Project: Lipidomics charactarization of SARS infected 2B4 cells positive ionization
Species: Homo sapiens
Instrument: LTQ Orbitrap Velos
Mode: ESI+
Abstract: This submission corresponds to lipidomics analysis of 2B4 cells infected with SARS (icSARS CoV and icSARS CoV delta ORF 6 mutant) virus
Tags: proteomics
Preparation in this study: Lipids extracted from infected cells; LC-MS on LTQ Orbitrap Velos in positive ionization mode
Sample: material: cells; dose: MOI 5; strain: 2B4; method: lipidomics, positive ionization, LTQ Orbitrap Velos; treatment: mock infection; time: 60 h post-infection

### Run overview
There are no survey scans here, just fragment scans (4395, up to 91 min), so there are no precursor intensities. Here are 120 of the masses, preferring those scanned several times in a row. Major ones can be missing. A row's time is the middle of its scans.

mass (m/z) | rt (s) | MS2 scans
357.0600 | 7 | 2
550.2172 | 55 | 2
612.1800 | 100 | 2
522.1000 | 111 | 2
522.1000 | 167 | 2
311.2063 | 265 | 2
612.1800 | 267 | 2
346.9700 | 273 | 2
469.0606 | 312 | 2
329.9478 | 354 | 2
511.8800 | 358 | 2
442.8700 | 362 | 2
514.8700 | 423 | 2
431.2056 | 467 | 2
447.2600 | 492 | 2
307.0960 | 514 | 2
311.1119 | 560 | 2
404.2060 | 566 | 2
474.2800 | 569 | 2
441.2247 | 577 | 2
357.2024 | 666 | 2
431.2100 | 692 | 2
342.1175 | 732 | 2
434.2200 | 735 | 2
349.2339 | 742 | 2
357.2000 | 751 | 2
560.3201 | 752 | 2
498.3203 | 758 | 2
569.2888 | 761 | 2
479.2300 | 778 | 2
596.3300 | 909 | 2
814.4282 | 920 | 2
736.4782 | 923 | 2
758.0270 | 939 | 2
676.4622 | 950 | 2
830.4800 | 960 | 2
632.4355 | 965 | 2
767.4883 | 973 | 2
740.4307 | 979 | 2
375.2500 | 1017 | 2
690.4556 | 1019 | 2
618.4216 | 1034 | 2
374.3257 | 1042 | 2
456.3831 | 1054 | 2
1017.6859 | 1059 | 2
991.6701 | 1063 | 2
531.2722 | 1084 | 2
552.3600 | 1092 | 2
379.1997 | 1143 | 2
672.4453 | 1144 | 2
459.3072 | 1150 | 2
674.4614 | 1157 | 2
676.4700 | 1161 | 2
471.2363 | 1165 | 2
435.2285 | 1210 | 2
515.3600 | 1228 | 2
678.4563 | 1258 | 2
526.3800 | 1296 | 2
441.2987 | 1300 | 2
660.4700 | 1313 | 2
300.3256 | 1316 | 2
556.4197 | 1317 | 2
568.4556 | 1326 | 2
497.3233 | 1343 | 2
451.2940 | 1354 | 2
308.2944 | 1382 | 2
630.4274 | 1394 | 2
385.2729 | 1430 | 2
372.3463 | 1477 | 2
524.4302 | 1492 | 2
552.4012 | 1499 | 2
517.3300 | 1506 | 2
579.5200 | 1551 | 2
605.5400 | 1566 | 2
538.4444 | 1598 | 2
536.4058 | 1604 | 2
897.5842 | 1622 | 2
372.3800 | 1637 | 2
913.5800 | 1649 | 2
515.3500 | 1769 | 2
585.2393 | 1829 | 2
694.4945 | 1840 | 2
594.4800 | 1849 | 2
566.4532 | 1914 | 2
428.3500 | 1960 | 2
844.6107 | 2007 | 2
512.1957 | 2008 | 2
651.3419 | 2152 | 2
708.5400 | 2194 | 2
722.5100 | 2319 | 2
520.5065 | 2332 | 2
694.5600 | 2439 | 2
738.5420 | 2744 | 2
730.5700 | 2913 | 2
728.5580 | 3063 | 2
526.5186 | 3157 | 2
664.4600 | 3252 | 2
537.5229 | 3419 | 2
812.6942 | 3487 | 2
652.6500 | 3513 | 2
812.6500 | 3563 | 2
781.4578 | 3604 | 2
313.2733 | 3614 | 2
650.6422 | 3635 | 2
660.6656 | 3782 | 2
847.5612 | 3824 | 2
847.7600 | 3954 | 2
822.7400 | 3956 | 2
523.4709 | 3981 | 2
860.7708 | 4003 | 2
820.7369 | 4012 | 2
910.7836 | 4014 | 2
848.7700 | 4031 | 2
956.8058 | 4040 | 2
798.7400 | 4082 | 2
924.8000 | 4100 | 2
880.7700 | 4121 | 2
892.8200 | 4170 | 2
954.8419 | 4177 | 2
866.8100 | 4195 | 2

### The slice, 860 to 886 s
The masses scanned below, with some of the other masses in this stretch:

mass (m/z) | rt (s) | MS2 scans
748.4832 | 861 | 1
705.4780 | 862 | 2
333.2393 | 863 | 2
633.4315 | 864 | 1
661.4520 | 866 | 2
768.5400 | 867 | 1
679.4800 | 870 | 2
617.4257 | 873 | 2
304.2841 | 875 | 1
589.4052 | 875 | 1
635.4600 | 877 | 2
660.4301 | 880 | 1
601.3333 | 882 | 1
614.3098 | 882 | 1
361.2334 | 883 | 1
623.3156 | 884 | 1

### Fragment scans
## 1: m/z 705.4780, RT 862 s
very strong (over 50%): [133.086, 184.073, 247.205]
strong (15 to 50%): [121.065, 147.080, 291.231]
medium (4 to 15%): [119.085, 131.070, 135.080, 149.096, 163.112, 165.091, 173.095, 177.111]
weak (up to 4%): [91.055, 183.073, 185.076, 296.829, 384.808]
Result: Low-mass fragments fit 163.112 C11H15O+, 135.080 C9H11O+, 131.070 C6H11O3+, 121.065 C8H9O+.

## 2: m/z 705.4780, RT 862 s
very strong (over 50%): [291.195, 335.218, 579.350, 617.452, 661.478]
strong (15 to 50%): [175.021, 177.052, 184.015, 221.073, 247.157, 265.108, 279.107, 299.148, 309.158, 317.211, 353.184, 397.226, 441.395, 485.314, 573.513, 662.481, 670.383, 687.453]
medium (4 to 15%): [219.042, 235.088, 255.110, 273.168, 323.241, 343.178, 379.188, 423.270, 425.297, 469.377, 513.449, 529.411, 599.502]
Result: Ion formula probably C37H69O12+. This scan alone may not settle the call.

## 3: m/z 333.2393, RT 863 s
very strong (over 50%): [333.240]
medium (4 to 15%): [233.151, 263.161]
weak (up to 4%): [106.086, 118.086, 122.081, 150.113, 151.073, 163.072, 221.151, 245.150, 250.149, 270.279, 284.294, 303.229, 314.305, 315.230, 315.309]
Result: Neutral losses: H2O to 315.230, CH2O to 303.229. Low-mass fragments fit 150.113 C6H16NO3+, 122.081 C4H12NO3+, 118.086 C5H12NO2+, 106.086 C4H12NO2+.

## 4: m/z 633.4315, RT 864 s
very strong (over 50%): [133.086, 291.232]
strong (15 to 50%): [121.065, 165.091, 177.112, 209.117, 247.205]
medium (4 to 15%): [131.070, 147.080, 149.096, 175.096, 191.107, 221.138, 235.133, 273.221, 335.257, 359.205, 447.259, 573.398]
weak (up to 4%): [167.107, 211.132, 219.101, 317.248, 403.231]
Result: Ion formula probably C32H61N2O10+. Estimated probability 0.57.
Peaks:
121.065 C8H9O+
131.070 C6H11O3+
133.086 C6H13O3+
147.080 C10H11O+
149.096 C10H13O+
165.091 C10H13O2+
175.096 C8H15O4+
177.112 C8H17O4+
191.107 C12H15O2+
209.117 C12H17O3+
221.138 C10H21O5+
235.133 C14H19O3+
247.205 C17H27O+
273.221 C19H29O+
291.232 C19H31O2+
335.257 C21H35O3+
359.205 C18H31O7+
447.259 C22H39O9+
573.398 C31H57O9+ loss of CH4N2O
Ranked candidates for C32H57NO10 [M+NH4]+:
CCCCCCCCCc1ccc(OCCOCCOCCOCCOCCOCCOCCOCCOC(N)=O)cc1 (in silico), p=0.18
other, p=0.82

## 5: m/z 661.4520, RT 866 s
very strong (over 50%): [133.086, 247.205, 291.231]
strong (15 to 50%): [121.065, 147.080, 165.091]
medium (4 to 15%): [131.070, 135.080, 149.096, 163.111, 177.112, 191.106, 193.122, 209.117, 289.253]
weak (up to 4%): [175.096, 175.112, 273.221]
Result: [M+H]+ of C35H64O11; a weak lead is CCCCCCCCCc1ccc(OCCOCCOCCOCCOCCOCCOCCOCCOCCOCCO)cc1 or something close to it. Estimated probability 0.52.
Peaks:
121.065 C8H9O+
131.070 C6H11O3+
133.086 C6H13O3+
135.080 C9H11O+
147.080 C10H11O+
149.096 C10H13O+
163.111 C11H15O+
165.091 C10H13O2+
177.112 C8H17O4+
191.106 C12H15O2+
193.122 C12H17O2+
209.117 C12H17O3+
247.205 C17H27O+
289.253 C20H33O+
291.231 C19H31O2+
Ranked candidates for C35H64O11 [M+H]+:
CCCCCCCCCc1ccc(OCCOCCOCCOCCOCCOCCOCCOCCOCCOCCO)cc1, p=0.41
CCCCCCCCCc1ccccc1OCCOCCOCCOCCOCCOCCOCCOCCOCCOCCO, p=0.04
other, p=0.55

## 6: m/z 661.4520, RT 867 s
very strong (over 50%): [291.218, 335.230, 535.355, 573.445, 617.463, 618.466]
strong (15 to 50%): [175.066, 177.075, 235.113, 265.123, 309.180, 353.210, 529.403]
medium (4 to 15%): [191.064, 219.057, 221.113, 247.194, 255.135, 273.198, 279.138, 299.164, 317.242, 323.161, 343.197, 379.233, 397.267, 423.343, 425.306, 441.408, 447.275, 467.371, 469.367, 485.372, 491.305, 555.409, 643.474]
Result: Ion formula probably C35H65O11+. This scan alone may not settle the call. Some main peaks are unassigned, so the spectrum may be mixed.

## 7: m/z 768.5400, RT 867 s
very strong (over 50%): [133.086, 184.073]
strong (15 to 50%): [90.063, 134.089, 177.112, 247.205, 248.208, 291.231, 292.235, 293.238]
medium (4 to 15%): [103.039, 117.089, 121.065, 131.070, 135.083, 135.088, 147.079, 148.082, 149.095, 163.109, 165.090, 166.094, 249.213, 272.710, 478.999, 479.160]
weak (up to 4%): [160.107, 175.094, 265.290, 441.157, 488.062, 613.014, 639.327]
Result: Low-mass fragments fit 121.065 C8H9O+, 103.039 C4H7O3+.

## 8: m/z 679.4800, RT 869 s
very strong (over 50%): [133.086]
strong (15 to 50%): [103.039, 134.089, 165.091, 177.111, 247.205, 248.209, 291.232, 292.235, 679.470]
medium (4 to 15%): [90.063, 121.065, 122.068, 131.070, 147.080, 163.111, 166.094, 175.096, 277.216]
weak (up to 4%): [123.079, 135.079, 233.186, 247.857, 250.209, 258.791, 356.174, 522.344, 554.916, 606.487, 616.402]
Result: Low-mass fragments fit 131.070 C6H11O3+, 121.065 C8H9O+, 103.039 C4H7O3+.

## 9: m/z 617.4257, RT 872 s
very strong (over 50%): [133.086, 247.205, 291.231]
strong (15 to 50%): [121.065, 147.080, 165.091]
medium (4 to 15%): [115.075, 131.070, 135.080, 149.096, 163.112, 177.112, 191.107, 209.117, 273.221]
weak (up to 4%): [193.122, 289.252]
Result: Nonoxynol-9, C33H60O10, [M+H]+, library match (level 2). SMILES C(CCC)CCCCCc1ccc(OCCOCCOCCOCCOCCOCCOCCOCCOCCO)cc1. (Phenol ethers).
Peaks:
121.065 C8H9O+
133.086 C6H13O3+ (*CCOCCOCCO)
147.080 C10H11O+
149.096 C10H13O+
165.091 C10H13O2+
177.112 C8H17O4+ (*CCOCCOCCOCCO)
247.205 C17H27O+ (*CCOc1ccc(CCCCCCCCC)cc1)
273.221 C19H29O+
291.231 C19H31O2+ (*CCOCCOc1ccc(CCCCCCCCC)cc1)

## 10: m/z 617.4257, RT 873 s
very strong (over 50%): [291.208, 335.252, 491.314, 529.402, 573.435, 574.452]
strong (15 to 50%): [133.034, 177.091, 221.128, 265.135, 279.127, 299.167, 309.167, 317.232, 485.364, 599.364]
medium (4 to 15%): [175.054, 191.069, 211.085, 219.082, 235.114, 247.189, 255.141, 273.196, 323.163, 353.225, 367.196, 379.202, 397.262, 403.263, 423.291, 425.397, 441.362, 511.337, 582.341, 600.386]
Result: The ion is C33H61O10+. This scan alone may not settle the call. Some main peaks are unassigned, so the spectrum may be mixed.

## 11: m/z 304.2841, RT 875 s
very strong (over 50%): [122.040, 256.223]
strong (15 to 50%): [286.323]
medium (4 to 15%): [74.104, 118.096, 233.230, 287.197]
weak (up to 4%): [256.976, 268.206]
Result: Ion formula probably C17H38NO3+. This scan alone may not settle the call. Some main peaks are unassigned, so the spectrum may be mixed.

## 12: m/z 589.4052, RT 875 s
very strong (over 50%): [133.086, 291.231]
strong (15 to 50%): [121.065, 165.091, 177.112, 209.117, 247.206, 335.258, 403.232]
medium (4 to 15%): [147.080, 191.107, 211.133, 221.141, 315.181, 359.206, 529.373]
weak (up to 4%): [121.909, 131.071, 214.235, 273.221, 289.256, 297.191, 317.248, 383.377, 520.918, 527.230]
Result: C30H57N2O9+; most likely C30H53NO9 as [M+NH4]+. No structure assigned. Estimated probability 0.79.
Peaks:
121.065 C8H9O+
133.086 C6H13O3+
147.080 C10H11O+
165.091 C10H13O2+
177.112 C8H17O4+
191.107 C12H15O2+
209.117 C12H17O3+
211.133 C12H19O3+
247.206 C17H27O+
291.231 C19H31O2+
315.181 C16H27O6+
335.258 C21H35O3+
359.206 C18H31O7+
403.232 C20H35O8+
529.373 C29H53O8+ loss of CH4N2O
Ranked candidates for C30H53NO9 [M+NH4]+:
CCCCCCCCCc1ccc(OCCOCCOCCOCCOCCOCCOCCOC(N)=O)cc1 (in silico), p=0.11
other, p=0.89

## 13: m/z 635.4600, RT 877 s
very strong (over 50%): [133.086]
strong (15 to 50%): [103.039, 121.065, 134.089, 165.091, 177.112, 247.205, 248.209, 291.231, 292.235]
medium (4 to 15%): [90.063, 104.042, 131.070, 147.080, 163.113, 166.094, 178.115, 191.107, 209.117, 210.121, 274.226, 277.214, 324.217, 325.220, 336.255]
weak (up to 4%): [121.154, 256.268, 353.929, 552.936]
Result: Candidate ion formulas, none certain: C36H63N2O7+, score 0.12. Low-mass fragments fit 121.065 C8H9O+, 103.039 C4H7O3+.

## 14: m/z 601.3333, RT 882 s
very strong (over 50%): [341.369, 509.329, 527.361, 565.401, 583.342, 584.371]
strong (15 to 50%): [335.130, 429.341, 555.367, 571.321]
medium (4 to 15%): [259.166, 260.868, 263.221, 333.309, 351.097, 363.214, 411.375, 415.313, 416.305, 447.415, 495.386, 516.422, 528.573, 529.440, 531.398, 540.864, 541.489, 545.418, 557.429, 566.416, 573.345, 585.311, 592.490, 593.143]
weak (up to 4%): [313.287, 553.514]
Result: The ion is C27H54O12P+. This scan alone may not settle the call. Some main peaks are unassigned, so the spectrum may be mixed.

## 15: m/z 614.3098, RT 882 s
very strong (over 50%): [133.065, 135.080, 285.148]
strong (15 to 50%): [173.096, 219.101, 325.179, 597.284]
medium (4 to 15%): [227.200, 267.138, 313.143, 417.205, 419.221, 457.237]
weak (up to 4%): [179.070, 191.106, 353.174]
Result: [M+NH4]+ of C37H40O7; a weak lead is CC(C)(c1ccc(OCC(O)COc2ccc(Cc3ccc(OCC4CO4)cc3)cc2)cc1)c1ccc(OCC2CO2)cc1 or something close to it. Estimated probability 0.51.
Peaks:
133.065 C9H9O+
135.080 C9H11O+
173.096 C12H13O+
219.101 C13H15O3+
227.200 C14H27O2+
267.138 C18H19O2+
285.148 C18H21O3+
313.143 C19H21O4+
325.179 C21H25O3+
417.205 C27H29O4+
419.221 C27H31O4+
457.237 C30H33O4+
597.284 C37H41O7+ loss of NH3

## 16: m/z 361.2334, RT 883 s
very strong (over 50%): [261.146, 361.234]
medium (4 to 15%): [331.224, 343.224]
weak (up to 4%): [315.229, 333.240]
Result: Ion formula probably C20H34NaO4+. Another ion of the same compound would help confirm this. Estimated probability 0.67.
Peaks:
261.146 C14H22NaO3+
331.224 C19H32NaO3+ loss of CH2O
343.224 C20H32NaO3+ loss of H2O
361.234 C20H34NaO4+ precursor

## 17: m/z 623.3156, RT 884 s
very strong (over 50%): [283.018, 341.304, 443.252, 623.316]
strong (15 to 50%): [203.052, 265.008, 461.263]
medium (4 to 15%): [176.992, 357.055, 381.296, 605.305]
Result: Probably LPI 18:0, C27H53O12P, as [M+Na]+. Estimated probability 0.74.
Peaks:
176.992 C3H7NaO5P+
203.052 C6H12NaO6+
265.008 C6H11NaO8P+
283.018 C6H13NaO9P+
341.304 C21H41O3+
357.055 C9H19NaO11P+
381.296 C21H42NaO4+
443.252 C21H41NaO6P+
461.263 C21H43NaO7P+
605.305 C27H51NaO11P+ loss of H2O
623.316 C27H53NaO12P+ precursor

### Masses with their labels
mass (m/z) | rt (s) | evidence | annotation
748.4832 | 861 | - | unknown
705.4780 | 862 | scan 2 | tentatively C37H69O12+
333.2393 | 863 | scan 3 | unknown
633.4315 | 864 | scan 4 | tentatively C32H61N2O10+
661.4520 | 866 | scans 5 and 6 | tentatively CCCCCCCCCc1ccc(OCCOCCOCCOCCOCCOCCOCCOCCOCCOCCO)cc1 or an isomer, C35H64O11 [M+H]+, usually a lab contaminant
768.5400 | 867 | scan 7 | unknown
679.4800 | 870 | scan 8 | unknown
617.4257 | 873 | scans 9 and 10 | putatively Nonoxynol-9, C33H60O10 [M+H]+, usually a lab contaminant
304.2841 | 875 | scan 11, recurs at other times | tentatively C17H38NO3+ (the spectrum may be mixed) (perhaps background, or a peak's tail)
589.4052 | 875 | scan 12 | probably C30H53NO9 [M+NH4]+
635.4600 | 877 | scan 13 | unknown
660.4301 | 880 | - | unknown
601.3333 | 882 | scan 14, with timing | probably [M+H]+ of the molecule that gives 623.3156 (likely LPI 18:0)
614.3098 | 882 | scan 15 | tentatively CC(C)(c1ccc(OCC(O)COc2ccc(Cc3ccc(OCC4CO4)cc3)cc2)cc1)c1ccc(OCC2CO2)cc1 or an isomer, C37H40O7 [M+NH4]+
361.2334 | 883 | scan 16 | tentatively C20H34NaO4+
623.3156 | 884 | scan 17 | likely LPI 18:0, C27H53O12P [M+Na]+

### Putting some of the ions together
- At 884 s, 2 masses probably come from one molecule, likely LPI 18:0 (C27H53O12P): 623.3156 [M+Na]+ and 601.3333 [M+H]+.